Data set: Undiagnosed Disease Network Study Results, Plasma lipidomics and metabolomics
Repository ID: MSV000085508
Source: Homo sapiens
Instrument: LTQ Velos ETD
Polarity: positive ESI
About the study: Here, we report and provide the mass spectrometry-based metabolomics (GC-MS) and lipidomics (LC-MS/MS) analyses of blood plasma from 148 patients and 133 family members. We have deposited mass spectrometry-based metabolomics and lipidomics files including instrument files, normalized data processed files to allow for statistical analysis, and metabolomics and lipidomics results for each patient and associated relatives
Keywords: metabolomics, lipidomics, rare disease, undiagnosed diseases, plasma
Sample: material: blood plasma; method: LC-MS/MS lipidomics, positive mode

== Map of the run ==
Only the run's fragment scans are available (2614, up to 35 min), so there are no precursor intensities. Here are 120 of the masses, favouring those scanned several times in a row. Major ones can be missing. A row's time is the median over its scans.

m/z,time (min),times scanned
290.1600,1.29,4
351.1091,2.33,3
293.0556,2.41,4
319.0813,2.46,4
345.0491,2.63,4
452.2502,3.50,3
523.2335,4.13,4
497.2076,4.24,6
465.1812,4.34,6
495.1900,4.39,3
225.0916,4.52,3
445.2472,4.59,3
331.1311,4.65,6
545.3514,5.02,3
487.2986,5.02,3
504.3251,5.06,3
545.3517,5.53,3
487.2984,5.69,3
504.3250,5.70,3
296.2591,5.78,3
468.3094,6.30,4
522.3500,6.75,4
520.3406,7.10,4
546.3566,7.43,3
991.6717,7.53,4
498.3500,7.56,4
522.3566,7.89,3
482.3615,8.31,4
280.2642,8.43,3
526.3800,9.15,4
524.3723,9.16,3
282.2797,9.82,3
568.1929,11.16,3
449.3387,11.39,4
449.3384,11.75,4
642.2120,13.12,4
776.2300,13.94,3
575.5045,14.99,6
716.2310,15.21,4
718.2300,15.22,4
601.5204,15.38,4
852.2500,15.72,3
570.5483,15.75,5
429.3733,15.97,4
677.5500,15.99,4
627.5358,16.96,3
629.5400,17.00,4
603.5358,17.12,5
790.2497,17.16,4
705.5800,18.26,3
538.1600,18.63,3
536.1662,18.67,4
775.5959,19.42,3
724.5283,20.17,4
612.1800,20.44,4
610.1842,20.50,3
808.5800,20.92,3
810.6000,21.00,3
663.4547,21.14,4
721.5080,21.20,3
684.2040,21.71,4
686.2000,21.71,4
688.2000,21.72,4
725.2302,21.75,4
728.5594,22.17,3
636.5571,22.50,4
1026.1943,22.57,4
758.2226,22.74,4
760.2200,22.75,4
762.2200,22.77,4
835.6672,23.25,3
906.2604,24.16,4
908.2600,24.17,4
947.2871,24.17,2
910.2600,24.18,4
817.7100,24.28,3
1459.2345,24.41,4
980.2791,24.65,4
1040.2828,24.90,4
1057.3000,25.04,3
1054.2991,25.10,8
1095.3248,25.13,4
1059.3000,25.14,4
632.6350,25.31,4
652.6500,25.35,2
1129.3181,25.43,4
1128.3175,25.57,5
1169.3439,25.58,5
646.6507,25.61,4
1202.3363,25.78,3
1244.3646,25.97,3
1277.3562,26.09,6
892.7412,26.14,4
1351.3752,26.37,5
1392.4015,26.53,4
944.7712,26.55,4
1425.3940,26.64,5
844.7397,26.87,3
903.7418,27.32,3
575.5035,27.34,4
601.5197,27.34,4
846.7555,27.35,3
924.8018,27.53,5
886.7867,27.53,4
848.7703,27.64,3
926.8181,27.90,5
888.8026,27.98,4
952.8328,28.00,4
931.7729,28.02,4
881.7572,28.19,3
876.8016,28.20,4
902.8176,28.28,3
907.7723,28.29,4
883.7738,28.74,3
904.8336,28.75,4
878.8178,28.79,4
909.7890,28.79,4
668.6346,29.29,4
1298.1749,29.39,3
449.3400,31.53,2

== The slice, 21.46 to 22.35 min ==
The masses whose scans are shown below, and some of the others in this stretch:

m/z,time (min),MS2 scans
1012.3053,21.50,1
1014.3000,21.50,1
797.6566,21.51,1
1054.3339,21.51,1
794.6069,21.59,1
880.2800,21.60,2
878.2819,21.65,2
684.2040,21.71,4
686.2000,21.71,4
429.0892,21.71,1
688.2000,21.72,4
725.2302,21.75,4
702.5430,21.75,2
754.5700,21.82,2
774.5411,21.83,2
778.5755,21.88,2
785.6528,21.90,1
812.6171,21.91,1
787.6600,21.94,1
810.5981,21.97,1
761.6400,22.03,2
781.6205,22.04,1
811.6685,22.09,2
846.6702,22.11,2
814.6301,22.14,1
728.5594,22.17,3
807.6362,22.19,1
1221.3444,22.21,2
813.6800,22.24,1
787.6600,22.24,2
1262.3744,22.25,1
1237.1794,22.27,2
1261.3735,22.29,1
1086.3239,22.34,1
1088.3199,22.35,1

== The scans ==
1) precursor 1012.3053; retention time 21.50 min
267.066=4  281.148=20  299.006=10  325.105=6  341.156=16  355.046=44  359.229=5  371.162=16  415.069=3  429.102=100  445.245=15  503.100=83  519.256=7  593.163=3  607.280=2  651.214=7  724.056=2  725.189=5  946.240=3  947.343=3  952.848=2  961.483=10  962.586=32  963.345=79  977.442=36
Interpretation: Reads as siloxane background ion. This scan alone may not settle the call.

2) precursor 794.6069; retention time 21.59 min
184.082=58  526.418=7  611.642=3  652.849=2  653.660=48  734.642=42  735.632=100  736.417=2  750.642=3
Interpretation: The ion is C44H86NNaO7P+. This scan alone may not settle the call.

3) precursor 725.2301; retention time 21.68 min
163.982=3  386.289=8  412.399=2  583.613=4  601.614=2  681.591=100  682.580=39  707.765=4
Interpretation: Ion formula probably C33H41O18+. This scan alone may not settle the call. Some main peaks are unassigned, so the spectrum may be mixed.

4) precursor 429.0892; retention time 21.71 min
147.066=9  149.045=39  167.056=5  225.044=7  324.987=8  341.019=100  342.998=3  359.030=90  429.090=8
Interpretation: Reads as siloxane background ion.

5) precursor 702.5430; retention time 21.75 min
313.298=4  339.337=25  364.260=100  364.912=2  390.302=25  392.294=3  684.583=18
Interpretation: The ion is C39H77NO7P+. Class: Glycerophospholipids. This scan alone may not settle the call.
Fragment ions: m/z 364.260 C18H39NO4P+

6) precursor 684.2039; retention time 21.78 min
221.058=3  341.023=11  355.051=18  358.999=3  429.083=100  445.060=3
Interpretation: Reads as siloxane background ion. This scan alone may not settle the call.

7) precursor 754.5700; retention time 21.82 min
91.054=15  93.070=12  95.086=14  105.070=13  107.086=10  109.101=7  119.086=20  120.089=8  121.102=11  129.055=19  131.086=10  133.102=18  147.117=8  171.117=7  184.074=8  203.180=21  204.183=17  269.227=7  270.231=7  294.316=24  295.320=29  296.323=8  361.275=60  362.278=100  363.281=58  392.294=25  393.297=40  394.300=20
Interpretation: Small ions: 171.117 C13H15+, 147.117 C11H15+, 133.102 C10H13+, 131.086 C10H11+, 129.055 C6H9O3+, 121.102 C9H13+, 119.086 C9H11+, 109.101 C8H13+, 107.086 C8H11+, 105.070 C8H9+, 95.086 C7H11+, 93.070 C7H9+, 91.054 C7H7+.

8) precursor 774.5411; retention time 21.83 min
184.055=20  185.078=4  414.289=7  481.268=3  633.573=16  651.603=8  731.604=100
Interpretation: Ion formula probably C43H78NNaO7P+. This ion alone may not settle the call. Some main peaks are unassigned, so the spectrum may be mixed.

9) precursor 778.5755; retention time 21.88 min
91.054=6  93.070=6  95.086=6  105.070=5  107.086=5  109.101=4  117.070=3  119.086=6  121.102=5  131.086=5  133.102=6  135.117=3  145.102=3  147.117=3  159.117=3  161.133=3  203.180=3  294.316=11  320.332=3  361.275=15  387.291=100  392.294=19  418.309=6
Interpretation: The ion is C45H81NO7P+. Class: Glycerophospholipids.
Fragment ions: m/z 387.291 C25H39O3+; m/z 361.275 C23H37O3+; m/z 294.316 C20H40N+; m/z 133.102 C10H13+; m/z 131.086 C10H11+; m/z 121.102 C9H13+; m/z 119.086 C9H11+; m/z 107.086 C8H11+; m/z 105.070 C8H9+; m/z 95.086 C7H11+; m/z 93.070 C7H9+; m/z 91.054 C7H7+

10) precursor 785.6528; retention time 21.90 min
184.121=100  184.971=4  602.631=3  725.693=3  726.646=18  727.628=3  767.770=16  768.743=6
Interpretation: Likely the lipid SM 40:2;O2 (C45H89N2O6P, [M+H]+).

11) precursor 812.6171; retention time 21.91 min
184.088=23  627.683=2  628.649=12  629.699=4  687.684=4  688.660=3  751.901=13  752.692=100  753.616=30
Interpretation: Ion formula probably C46H87NO8P+. Some main peaks are unassigned, so the spectrum may be mixed.

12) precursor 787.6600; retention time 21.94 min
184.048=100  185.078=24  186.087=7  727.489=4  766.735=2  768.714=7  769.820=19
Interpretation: Ion formula probably C45H90N2O6P+. What was isolated is the M+2 isotope of that ion.

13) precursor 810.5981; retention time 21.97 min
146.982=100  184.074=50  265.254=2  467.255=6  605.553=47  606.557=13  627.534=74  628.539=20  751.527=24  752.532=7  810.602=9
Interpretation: The ion is C44H86NNaO8P+. This scan alone may not settle the call.
Fragment ions: m/z 810.602 C44H86NNaO8P+ precursor; m/z 751.527 C41H77NaO8P+ (C3H9N lost); m/z 467.255 C23H41NaO6P+; m/z 146.982 C2H5NaO4P+

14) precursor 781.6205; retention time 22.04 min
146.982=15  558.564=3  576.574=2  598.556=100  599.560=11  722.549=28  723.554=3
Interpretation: Likely formula C43H87N2O6P ([M+Na]+, ion C43H87N2NaO6P+). Class: Sphingolipids.
Fragment ions: m/z 722.549 C40H78NNaO6P+ (C3H9N lost); m/z 146.982 C2H5NaO4P+

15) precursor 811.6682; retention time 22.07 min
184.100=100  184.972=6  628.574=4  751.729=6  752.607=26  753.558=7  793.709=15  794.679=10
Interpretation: Likely the lipid SM 42:3;O2 (C47H91N2O6P, [M+H]+). This scan alone may not settle the call.
Fragment ions: m/z 752.607 C45H85O6P+•; m/z 184.100 C12H12N2+•

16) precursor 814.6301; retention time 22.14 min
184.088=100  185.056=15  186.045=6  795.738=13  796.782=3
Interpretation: Likely formula C46H88NO8P ([M+H]+, ion C46H89NO8P+). This scan alone may not settle the call.

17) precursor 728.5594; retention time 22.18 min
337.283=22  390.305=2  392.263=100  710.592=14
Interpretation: Likely the lipid PE 36:1 (C41H80NO8P, [M+H-H2O]+). This scan alone may not settle the call.

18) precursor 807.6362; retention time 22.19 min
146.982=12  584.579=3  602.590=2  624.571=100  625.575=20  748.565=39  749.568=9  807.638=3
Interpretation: Tentatively the lipid SM 40:2;O2 (C45H89N2O6P, [M+Na]+).
Fragment ions: m/z 807.638 C45H89N2NaO6P+ precursor; m/z 748.565 C42H80NNaO6P+ (C3H9N lost); m/z 146.982 C2H5NaO4P+

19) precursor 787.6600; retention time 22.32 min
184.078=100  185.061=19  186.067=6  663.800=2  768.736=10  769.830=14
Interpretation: Ion formula probably C45H90N2O6P+. What was isolated is the M+2 isotope of that ion.

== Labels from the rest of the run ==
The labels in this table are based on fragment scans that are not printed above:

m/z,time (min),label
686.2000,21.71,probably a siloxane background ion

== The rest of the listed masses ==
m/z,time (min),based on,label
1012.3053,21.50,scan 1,probably a siloxane background ion
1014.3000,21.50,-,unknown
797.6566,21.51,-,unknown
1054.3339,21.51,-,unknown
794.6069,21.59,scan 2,probably C44H86NNaO7P+
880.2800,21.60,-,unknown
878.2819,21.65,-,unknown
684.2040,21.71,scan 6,probably a siloxane background ion
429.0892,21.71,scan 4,probably a siloxane background ion
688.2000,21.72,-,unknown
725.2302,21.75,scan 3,tentatively C33H41O18+ (the spectrum may be mixed)
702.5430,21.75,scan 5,probably C39H77NO7P+
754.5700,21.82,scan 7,unknown
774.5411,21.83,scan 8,tentatively C43H78NNaO7P+ (the spectrum may be mixed)
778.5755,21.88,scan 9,C45H81NO7P+
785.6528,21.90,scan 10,"likely SM 40:2;O2, C45H89N2O6P [M+H]+"
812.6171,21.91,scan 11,tentatively C46H87NO8P+ (the spectrum may be mixed)
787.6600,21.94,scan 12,perhaps an isotope peak of C45H90N2O6P+
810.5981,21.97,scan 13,probably C44H86NNaO8P+
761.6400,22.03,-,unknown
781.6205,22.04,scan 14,probably C43H87N2O6P [M+Na]+
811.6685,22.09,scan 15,"likely SM 42:3;O2, C47H91N2O6P [M+H]+"
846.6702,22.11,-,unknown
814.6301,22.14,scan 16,probably C46H88NO8P [M+H]+
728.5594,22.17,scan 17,"likely PE 36:1, C41H80NO8P [M+H-H2O]+"
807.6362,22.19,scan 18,"tentatively SM 40:2;O2, C45H89N2O6P [M+Na]+"
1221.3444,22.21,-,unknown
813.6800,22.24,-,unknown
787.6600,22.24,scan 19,perhaps an isotope peak of C45H90N2O6P+
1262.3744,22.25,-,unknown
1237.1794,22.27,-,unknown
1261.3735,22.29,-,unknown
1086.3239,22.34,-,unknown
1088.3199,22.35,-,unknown